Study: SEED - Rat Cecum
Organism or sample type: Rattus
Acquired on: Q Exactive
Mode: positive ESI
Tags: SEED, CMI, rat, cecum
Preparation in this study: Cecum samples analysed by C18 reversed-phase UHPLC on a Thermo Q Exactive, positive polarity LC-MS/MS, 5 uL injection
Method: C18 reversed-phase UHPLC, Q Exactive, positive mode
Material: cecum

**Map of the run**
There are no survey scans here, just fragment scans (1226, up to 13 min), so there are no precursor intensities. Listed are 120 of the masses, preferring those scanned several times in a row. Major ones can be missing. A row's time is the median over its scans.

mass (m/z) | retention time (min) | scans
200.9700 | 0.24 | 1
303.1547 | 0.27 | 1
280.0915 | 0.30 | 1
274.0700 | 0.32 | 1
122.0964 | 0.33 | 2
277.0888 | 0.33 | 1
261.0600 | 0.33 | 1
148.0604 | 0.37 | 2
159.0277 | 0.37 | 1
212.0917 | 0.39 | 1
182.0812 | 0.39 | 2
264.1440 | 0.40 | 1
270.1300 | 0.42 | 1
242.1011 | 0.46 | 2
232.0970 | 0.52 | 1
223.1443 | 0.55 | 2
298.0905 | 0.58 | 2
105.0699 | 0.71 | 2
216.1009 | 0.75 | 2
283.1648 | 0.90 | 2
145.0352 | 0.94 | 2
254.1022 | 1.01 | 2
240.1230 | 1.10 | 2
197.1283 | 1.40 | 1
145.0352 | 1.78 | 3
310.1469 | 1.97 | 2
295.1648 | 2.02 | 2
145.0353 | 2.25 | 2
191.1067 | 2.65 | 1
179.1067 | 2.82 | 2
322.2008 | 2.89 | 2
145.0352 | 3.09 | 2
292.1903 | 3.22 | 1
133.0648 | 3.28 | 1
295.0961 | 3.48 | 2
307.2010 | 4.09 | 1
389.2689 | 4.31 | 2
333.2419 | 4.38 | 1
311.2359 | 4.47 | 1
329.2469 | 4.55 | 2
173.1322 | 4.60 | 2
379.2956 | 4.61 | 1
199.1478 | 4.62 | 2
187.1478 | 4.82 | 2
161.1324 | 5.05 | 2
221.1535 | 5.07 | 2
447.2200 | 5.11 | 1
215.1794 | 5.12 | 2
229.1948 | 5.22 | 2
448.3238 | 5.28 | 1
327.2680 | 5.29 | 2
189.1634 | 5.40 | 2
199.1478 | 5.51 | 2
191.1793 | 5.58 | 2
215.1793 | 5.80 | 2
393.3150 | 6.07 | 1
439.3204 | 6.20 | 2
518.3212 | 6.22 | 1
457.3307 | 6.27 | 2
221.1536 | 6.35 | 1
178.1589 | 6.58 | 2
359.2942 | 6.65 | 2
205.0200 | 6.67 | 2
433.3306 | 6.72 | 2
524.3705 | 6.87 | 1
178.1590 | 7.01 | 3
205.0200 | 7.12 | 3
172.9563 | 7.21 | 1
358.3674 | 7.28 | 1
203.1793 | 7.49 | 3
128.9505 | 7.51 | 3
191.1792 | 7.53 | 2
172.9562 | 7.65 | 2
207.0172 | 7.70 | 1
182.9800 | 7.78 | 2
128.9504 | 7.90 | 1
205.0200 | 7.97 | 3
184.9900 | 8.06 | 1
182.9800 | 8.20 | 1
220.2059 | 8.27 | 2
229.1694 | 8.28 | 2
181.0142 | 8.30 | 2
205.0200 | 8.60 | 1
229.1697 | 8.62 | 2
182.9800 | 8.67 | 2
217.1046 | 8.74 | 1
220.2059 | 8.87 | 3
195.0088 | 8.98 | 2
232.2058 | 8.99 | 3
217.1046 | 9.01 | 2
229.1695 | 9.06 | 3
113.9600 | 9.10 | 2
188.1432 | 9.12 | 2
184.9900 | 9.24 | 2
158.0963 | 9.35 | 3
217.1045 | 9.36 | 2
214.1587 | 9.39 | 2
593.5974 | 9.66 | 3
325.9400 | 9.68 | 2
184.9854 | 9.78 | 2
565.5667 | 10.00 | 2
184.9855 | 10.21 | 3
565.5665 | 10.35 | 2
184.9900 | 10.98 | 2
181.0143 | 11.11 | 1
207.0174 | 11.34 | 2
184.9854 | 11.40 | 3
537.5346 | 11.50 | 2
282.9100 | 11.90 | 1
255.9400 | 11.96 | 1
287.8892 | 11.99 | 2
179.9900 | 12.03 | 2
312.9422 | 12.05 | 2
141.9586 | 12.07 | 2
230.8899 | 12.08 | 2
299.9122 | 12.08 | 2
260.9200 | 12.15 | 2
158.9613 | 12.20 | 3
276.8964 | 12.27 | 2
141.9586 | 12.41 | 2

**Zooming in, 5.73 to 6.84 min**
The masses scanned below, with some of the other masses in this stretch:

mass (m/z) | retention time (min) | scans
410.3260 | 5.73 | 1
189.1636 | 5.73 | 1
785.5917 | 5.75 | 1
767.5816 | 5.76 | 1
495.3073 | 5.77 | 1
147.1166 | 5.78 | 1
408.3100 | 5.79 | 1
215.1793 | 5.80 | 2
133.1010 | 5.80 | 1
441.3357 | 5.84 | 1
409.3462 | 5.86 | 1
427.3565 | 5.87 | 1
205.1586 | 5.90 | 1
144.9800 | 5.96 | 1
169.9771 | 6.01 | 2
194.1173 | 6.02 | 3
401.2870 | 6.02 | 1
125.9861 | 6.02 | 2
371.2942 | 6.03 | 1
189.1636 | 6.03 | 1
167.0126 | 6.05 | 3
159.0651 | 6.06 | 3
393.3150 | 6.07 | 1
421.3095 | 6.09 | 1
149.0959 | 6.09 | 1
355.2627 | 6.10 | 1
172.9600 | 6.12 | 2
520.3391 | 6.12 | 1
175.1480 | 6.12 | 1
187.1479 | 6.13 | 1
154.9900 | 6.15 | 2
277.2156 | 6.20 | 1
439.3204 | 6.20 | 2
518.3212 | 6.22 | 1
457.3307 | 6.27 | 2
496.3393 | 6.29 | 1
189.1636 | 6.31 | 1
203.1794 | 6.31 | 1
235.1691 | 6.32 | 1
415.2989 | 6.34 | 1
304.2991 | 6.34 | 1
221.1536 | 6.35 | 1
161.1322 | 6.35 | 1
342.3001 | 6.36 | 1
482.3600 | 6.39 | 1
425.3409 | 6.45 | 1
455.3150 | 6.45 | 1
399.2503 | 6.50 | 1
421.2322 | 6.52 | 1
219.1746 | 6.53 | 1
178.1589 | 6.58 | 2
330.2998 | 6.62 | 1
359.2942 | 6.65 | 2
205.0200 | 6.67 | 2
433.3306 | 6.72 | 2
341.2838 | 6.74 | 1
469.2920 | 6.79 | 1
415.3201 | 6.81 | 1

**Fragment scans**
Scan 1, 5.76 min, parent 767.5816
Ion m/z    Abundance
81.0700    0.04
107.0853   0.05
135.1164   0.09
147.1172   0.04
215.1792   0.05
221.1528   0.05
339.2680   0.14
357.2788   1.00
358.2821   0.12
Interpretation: Tentatively CC(CCC(=O)OC1CCC2(C)C(CCC3C2CC(O)C2(C)C(C(C)CCC(=O)O)CCC32)C1)C1CCC2C3CCC4CC(O)CCC4(C)C3CC(O)C12C or a related isomer (C48H78O7, [M+H]+).
Annotated peaks:
- 81.0700 C6H9+
- 107.0853 C8H11+
- 135.1164 C10H15+
- 147.1172 C11H15+
- 215.1792 C16H23+
- 221.1528 C14H21O2+
- 339.2680 C24H35O+
- 357.2788 C24H37O2+

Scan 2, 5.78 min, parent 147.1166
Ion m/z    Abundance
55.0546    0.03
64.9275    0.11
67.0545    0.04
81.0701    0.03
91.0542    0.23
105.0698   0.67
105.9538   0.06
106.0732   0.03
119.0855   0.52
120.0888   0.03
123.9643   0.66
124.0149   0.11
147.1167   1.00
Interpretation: Tentative composition C11H15+.
Annotated peaks:
- 55.0546 C4H7+ (C7H8 lost)
- 67.0545 C5H7+ (C6H8 lost)
- 81.0701 C6H9+ (C5H6 lost)
- 91.0542 C7H7+ (C4H8 lost)
- 105.0698 C8H9+ (C3H6 lost)
- 119.0855 C9H11+ (C2H4 lost)
- 147.1167 C11H15+ (precursor)

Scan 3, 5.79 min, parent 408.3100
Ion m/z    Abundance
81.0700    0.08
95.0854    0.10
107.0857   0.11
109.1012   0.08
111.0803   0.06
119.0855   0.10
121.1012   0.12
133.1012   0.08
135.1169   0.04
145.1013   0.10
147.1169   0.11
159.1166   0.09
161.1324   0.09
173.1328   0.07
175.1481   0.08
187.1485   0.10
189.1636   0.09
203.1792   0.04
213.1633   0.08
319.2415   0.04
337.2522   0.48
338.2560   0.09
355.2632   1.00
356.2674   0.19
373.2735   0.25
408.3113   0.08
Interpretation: Tentatively 7alpha-hydroxy-3-oxo-5beta-cholan-24-oate, CC(CCC(=O)O)C1CCC2C3C(O)CC4CC(=O)CCC4(C)C3CCC12C or a related isomer (C24H38O4, [M+NH4]+). Class: Steroids and steroid derivatives.
Annotated peaks:
- 81.0700 C6H9+
- 95.0854 C7H11+
- 107.0857 C8H11+
- 109.1012 C8H13+
- 111.0803 C7H11O+
- 119.0855 C9H11+
- 121.1012 C9H13+
- 133.1012 C10H13+
- 135.1169 C10H15+
- 145.1013 C11H13+
- 147.1169 C11H15+
- 159.1166 C12H15+
- 161.1324 C12H17+
- 173.1328 C13H17+
- 175.1481 C13H19+
- 187.1485 C14H19+
- 189.1636 C14H21+
- 203.1792 C15H23+
- 213.1633 C16H21+
- 319.2415 C24H31+
- 337.2522 C24H33O+
- 355.2632 C24H35O2+ (2 H2O + NH3 lost)
- 373.2735 C24H37O3+ (H2O + NH3 lost)
- 408.3113 C24H42NO4+ (precursor)

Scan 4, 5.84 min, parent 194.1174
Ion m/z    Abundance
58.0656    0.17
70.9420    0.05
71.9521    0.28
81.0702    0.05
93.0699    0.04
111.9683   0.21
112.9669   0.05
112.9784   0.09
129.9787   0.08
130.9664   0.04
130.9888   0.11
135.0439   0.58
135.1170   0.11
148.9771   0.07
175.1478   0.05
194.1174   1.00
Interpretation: Ion C11H16NO2+, likely [M]+ of C11H16NO2; structure open.
Ranked candidates for C11H16NO2 [M]+:
- (4-carboxyphenyl)methyl-trimethylazanium, C[N+](C)(C)Cc1ccc(C(=O)O)cc1 0.48
- (3-carboxyphenyl)methyl-trimethylazanium, C[N+](C)(C)Cc1cccc(C(=O)O)c1 0.03
- other 0.49
Annotated peaks:
- 58.0656 C3H8N+
- 81.0702 C6H9+
- 93.0699 C7H9+
- 135.0439 C8H7O2+ (C3H9N lost)
- 135.1170 C10H15+ (CHNO2 lost)
- 194.1174 C11H16NO2+ (precursor)

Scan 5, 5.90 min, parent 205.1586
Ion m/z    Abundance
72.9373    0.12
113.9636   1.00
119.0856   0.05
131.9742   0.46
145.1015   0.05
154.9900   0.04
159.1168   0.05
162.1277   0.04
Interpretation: The ion is C14H21O+. Some main peaks are unassigned, so the spectrum may be mixed.

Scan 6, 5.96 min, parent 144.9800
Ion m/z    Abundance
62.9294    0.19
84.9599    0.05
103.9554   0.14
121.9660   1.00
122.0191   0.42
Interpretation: Reads as inorganic or metal-containing ion.

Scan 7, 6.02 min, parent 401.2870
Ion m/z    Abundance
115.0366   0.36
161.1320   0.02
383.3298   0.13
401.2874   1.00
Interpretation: Ion C20H42NaO6+, likely [M+Na]+ of C20H42O6; structure open. This scan alone may not settle the call.
Annotated peaks:
- 115.0366 C3H8NaO3+
- 161.1320 C12H17+
- 401.2874 C20H42NaO6+ (precursor)

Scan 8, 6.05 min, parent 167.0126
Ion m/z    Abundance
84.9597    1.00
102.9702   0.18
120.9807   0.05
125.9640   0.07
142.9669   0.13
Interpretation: Reads as inorganic or metal-containing ion.

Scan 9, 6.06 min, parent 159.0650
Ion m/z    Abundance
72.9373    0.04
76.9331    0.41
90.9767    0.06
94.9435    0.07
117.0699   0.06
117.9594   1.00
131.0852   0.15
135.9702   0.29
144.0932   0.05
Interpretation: Reads as inorganic or metal-containing ion. This scan alone may not settle the call.

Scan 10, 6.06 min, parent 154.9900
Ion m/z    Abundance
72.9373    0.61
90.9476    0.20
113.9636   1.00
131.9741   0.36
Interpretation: Reads as inorganic or metal-containing ion.

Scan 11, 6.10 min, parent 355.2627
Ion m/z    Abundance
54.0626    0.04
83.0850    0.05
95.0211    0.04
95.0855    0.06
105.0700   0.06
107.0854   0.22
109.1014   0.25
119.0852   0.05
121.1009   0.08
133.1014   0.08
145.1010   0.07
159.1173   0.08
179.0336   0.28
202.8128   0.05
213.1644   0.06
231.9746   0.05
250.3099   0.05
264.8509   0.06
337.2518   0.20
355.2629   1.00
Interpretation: The ion is C24H35O2+.
Annotated peaks:
- 83.0850 C6H11+
- 95.0855 C7H11+
- 105.0700 C8H9+
- 107.0854 C8H11+
- 109.1014 C8H13+
- 119.0852 C9H11+
- 121.1009 C9H13+
- 133.1014 C10H13+
- 145.1010 C11H13+
- 159.1173 C12H15+
- 213.1644 C16H21+
- 337.2518 C24H33O+ (H2O lost)
- 355.2629 C24H35O2+ (precursor)

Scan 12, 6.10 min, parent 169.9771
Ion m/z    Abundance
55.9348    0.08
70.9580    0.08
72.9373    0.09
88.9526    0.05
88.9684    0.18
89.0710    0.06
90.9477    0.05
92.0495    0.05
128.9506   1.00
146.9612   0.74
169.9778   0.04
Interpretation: Reads as inorganic or metal-containing ion.

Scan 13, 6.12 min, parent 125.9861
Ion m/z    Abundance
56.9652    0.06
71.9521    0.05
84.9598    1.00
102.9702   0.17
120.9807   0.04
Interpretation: Likely calcium adduct ion: CaC3H4NO2+.

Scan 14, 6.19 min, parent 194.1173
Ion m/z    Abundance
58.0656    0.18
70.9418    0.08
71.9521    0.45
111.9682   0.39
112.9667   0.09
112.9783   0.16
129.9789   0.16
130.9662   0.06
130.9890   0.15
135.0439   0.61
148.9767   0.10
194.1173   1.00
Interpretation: Ion C11H16NO2+, likely [M]+ of C11H16NO2; structure open.

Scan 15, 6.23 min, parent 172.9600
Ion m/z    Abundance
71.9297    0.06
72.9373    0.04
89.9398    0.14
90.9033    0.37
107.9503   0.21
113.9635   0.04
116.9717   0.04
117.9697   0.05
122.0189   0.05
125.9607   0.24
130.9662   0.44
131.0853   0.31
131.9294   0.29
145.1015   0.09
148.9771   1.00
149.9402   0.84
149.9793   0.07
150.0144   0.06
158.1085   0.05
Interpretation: Reads as inorganic or metal-containing ion.

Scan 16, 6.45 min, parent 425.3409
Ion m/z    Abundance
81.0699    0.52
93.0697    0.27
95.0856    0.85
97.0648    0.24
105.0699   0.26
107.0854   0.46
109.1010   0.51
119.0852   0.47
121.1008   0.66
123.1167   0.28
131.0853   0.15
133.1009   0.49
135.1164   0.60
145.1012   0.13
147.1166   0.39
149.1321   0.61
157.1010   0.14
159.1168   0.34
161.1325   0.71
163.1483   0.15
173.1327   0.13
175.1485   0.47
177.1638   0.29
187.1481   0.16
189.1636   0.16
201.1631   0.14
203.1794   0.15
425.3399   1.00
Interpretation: The ion is C29H45O2+.
Annotated peaks:
- 81.0699 C6H9+
- 93.0697 C7H9+
- 95.0856 C7H11+
- 97.0648 C6H9O+
- 105.0699 C8H9+
- 107.0854 C8H11+
- 109.1010 C8H13+
- 119.0852 C9H11+
- 121.1008 C9H13+
- 123.1167 C9H15+
- 131.0853 C10H11+
- 133.1009 C10H13+
- 135.1164 C10H15+
- 145.1012 C11H13+
- 147.1166 C11H15+
- 149.1321 C11H17+
- 157.1010 C12H13+
- 159.1168 C12H15+
- 161.1325 C12H17+
- 163.1483 C12H19+
- 173.1327 C13H17+
- 175.1485 C13H19+
- 177.1638 C13H21+
- 187.1481 C14H19+
- 189.1636 C14H21+
- 201.1631 C15H21+
- 203.1794 C15H23+
- 425.3399 C29H45O2+ (precursor)

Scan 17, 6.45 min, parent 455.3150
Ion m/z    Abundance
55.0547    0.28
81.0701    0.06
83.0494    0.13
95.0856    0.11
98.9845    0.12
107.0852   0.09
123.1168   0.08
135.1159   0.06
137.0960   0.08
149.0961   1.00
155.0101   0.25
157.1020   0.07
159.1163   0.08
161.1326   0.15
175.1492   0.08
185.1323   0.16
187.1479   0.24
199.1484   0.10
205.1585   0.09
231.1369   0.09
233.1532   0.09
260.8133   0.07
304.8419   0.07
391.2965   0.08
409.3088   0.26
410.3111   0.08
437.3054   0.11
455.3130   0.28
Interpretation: The ion is C29H43O4+.
Annotated peaks:
- 55.0547 C4H7+
- 81.0701 C6H9+
- 83.0494 C5H7O+
- 95.0856 C7H11+
- 107.0852 C8H11+
- 123.1168 C9H15+
- 135.1159 C10H15+
- 137.0960 C9H13O+
- 149.0961 C10H13O+
- 157.1020 C12H13+
- 159.1163 C12H15+
- 161.1326 C12H17+
- 185.1323 C14H17+
- 187.1479 C14H19+
- 199.1484 C15H19+
- 205.1585 C14H21O+
- 231.1369 C15H19O2+
- 233.1532 C15H21O2+
- 409.3088 C28H41O2+ (CH2O2 lost)
- 437.3054 C29H41O3+ (H2O lost)
- 455.3130 C29H43O4+ (precursor)

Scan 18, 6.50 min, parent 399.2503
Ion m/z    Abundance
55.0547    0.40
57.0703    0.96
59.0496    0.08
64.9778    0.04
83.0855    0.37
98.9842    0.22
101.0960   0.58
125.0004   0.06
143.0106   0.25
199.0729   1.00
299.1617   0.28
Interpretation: [M+H]+ of C18H39O7P: Tri(butoxyethyl)phosphate, CCCCOCCOP(=O)(OCCOCCCC)OCCOCCCC. Class: Organic phosphoric acids and derivatives.
Ranked candidates for C18H39O7P [M+H]+:
- Tri(butoxyethyl)phosphate, CCCCOCCOP(=O)(OCCOCCCC)OCCOCCCC 0.97
- other 0.03
Annotated peaks:
- 55.0547 C4H7+
- 57.0703 C4H9+ from *CCCC
- 59.0496 C3H7O+
- 83.0855 C6H11+
- 98.9842 H4O4P+
- 101.0960 C6H13O+ from *CCOCCCC
- 125.0004 C2H6O4P+
- 143.0106 C2H8O5P+
- 199.0729 C6H16O5P+
- 299.1617 C12H28O6P+ from *OP(=O)(OCCOCCCC)OCCOCCCC

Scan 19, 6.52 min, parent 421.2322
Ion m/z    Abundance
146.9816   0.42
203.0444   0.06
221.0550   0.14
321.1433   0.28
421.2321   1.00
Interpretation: Appears at about the same time as scan 18, and the two masses fit one molecule, C18H39O7P, as [M+H]+ there and [M+Na]+ here. The ion is then C18H39NaO7P+.
Ranked candidates for C18H39O7P [M+Na]+:
- Tri(butoxyethyl)phosphate, CCCCOCCOP(=O)(OCCOCCCC)OCCOCCCC 0.17
- other 0.83
Annotated peaks:
- 146.9816 C2H5NaO4P+
- 203.0444 C6H13NaO4P+
- 221.0550 C6H15NaO5P+
- 321.1433 C12H27NaO6P+
- 421.2321 C18H39NaO7P+ (precursor)

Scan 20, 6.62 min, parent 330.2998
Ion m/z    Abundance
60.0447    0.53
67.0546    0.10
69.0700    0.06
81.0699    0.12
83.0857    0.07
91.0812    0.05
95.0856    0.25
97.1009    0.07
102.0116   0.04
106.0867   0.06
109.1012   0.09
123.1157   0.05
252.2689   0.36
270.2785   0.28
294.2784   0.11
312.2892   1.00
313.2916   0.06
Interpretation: Ion C19H40NO3+, likely [M+H]+ of C19H39NO3; structure open.
Annotated peaks:
- 60.0447 C2H6NO+
- 67.0546 C5H7+
- 69.0700 C5H9+
- 81.0699 C6H9+
- 83.0857 C6H11+
- 95.0856 C7H11+
- 97.1009 C7H13+
- 106.0867 C4H12NO2+
- 109.1012 C8H13+
- 252.2689 C17H34N+ (C2H6O3 lost)
- 270.2785 C17H36NO+ (C2H4O2 lost)
- 294.2784 C19H36NO+ (2 H2O lost)
- 312.2892 C19H38NO2+ (H2O lost)

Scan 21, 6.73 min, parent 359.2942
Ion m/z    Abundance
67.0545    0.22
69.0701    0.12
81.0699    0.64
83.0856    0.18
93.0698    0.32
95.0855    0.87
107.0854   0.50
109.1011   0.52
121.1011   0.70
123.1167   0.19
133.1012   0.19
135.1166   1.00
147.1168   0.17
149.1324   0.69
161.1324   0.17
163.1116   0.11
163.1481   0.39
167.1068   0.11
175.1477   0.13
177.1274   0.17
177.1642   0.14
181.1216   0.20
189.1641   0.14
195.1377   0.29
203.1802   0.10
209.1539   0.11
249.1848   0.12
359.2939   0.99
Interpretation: Neutral formula C24H40O3 ([M+H-H2O]+); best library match Lithocholic acid, SMILES CC(CCC(=O)O)C1CCC2C3CCC4CC(O)CCC4(C)C3CCC12C.
Annotated peaks:
- 67.0545 C5H7+
- 69.0701 C5H9+
- 81.0699 C6H9+
- 83.0856 C6H11+
- 93.0698 C7H9+
- 95.0855 C7H11+
- 107.0854 C8H11+
- 109.1011 C8H13+
- 121.1011 C9H13+
- 123.1167 C9H15+
- 133.1012 C10H13+
- 135.1166 C10H15+
- 147.1168 C11H15+
- 149.1324 C11H17+
- 161.1324 C12H17+
- 163.1116 C11H15O+
- 163.1481 C12H19+
- 167.1068 C10H15O2+
- 175.1477 C13H19+
- 177.1274 C12H17O+
- 177.1642 C13H21+
- 181.1216 C11H17O2+
- 189.1641 C14H21+
- 195.1377 C12H19O2+
- 203.1802 C15H23+
- 209.1539 C13H21O2+
- 249.1848 C16H25O2+
- 359.2939 C24H39O2+ (precursor)

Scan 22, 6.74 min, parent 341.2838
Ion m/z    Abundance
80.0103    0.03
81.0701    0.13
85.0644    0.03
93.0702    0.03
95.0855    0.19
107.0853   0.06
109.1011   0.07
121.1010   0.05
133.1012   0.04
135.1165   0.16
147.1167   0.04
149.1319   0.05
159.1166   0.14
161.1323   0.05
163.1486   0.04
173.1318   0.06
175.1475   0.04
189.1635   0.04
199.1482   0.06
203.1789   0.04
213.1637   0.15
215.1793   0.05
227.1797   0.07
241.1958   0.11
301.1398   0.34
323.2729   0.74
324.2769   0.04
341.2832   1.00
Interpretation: The ion is C24H37O+.
Ranked candidates:
- CC(CCC=O)C1CCC2C3CCC4CC(O)CCC4(C)C3=CCC12C as [M+H-H2O]+ 0.04
- CC(=O)CCCC1CCC2C3CC=C4CC(O)CCC4(C)C3CCC12C as [M+H-H2O]+ 0.03
- Lithocholic acid, CC(CCC(=O)O)C1CCC2C3CCC4CC(O)CCC4(C)C3CCC12C as [M+H-2H2O]+ 0.03
- other 0.90
Annotated peaks:
- 81.0701 C6H9+
- 85.0644 C5H9O+
- 93.0702 C7H9+
- 95.0855 C7H11+
- 107.0853 C8H11+
- 109.1011 C8H13+
- 121.1010 C9H13+
- 133.1012 C10H13+
- 135.1165 C10H15+
- 147.1167 C11H15+
- 149.1319 C11H17+
- 159.1166 C12H15+
- 161.1323 C12H17+
- 163.1486 C12H19+
- 173.1318 C13H17+
- 175.1475 C13H19+
- 189.1635 C14H21+
- 199.1482 C15H19+
- 203.1789 C15H23+
- 213.1637 C16H21+
- 215.1793 C16H23+
- 227.1797 C17H23+
- 241.1958 C18H25+
- 323.2729 C24H35+ (H2O lost)
- 341.2832 C24H37O+ (precursor)

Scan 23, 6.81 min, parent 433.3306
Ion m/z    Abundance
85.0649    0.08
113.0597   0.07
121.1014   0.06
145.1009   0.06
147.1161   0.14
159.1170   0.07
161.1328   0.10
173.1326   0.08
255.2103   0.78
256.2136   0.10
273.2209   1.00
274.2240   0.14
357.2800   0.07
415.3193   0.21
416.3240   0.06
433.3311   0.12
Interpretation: The ion is C27H45O4+.
Annotated peaks:
- 85.0649 C5H9O+
- 113.0597 C6H9O2+
- 121.1014 C9H13+
- 145.1009 C11H13+
- 147.1161 C11H15+
- 159.1170 C12H15+
- 161.1328 C12H17+
- 173.1326 C13H17+
- 255.2103 C19H27+
- 273.2209 C19H29O+
- 357.2800 C24H37O2+ (C3H8O2 lost)
- 415.3193 C27H43O3+ (H2O lost)
- 433.3311 C27H45O4+ (precursor)

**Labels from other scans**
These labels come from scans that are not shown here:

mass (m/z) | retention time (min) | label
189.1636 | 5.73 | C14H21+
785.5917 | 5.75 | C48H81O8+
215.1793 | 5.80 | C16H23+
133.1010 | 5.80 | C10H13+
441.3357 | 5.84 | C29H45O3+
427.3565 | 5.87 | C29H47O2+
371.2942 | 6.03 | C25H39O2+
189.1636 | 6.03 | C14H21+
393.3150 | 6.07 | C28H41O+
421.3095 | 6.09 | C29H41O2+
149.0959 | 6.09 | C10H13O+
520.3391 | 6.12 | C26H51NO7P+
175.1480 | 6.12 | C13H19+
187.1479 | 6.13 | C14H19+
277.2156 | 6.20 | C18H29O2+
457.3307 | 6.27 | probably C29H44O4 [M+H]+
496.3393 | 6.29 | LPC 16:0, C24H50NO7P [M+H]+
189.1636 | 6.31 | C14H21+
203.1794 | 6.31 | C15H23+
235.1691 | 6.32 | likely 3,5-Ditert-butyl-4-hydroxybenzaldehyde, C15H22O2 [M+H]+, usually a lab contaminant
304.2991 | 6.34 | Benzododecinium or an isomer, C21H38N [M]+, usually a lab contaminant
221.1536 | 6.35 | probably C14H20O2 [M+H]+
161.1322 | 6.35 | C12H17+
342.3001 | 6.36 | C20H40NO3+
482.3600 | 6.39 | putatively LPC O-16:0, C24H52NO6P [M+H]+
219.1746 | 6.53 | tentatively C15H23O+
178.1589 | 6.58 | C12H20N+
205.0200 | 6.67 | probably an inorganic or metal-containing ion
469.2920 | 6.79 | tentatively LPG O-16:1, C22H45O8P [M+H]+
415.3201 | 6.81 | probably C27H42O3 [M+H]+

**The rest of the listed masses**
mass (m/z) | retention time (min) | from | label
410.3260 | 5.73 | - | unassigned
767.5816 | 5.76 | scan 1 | tentatively CC(CCC(=O)OC1CCC2(C)C(CCC3C2CC(O)C2(C)C(C(C)CCC(=O)O)CCC32)C1)C1CCC2C3CCC4CC(O)CCC4(C)C3CC(O)C12C or an isomer, C48H78O7 [M+H]+
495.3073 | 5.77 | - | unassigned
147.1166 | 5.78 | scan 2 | tentatively C11H15+
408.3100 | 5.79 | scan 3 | tentatively 7alpha-hydroxy-3-oxo-5beta-cholan-24-oate or an isomer, C24H38O4 [M+NH4]+
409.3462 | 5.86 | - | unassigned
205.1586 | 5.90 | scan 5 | probably C14H21O+ (the spectrum may be mixed)
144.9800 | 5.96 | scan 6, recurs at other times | probably an inorganic or metal-containing ion (perhaps background, or a peak's tail)
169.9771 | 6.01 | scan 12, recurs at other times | probably an inorganic or metal-containing ion (perhaps background, or a peak's tail)
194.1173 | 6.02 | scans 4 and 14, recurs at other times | probably C11H16NO2 [M]+ (perhaps background, or a peak's tail)
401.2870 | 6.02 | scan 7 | probably C20H42O6 [M+Na]+
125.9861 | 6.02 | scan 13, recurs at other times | probably a calcium adduct ion (perhaps background, or a peak's tail)
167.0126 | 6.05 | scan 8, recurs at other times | probably an inorganic or metal-containing ion (perhaps background, or a peak's tail)
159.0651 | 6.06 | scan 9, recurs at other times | probably an inorganic or metal-containing ion (perhaps background, or a peak's tail)
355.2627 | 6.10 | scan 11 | C24H35O2+
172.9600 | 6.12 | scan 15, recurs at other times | probably an inorganic or metal-containing ion (perhaps background, or a peak's tail)
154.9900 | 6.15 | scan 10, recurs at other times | probably an inorganic or metal-containing ion (perhaps background, or a peak's tail)
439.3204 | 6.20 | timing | probably [M+H-H2O]+ of the molecule that gives 457.3307 (C29H44O4)
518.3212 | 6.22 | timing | probably [M+Na]+ of the molecule that gives 496.3393 (LPC 16:0)
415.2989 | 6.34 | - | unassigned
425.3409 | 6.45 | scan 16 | C29H45O2+
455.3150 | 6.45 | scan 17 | C29H43O4+
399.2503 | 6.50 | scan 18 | Tri(butoxyethyl)phosphate, C18H39O7P [M+H]+, usually a lab contaminant
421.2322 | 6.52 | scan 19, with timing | probably [M+Na]+ of the molecule that gives 399.2503 (Tri(butoxyethyl)phosphate), usually a lab contaminant
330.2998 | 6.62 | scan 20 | probably C19H39NO3 [M+H]+
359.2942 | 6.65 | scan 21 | putatively Lithocholic acid, C24H40O3 [M+H-H2O]+
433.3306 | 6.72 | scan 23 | C27H45O4+
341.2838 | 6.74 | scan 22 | C24H37O+

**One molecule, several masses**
- At 6.27 min, 2 masses probably come from one molecule, C29H44O4: 457.3307 [M+H]+ and 439.3204 [M+H-H2O]+.
- At 6.29 min, 2 masses probably come from one molecule, LPC 16:0 (C24H50NO7P): 496.3393 [M+H]+ and 518.3212 [M+Na]+.
- At 6.50 min, 2 masses probably come from one molecule, Tri(butoxyethyl)phosphate (C18H39O7P), usually a lab contaminant: 399.2503 [M+H]+ and 421.2322 [M+Na]+.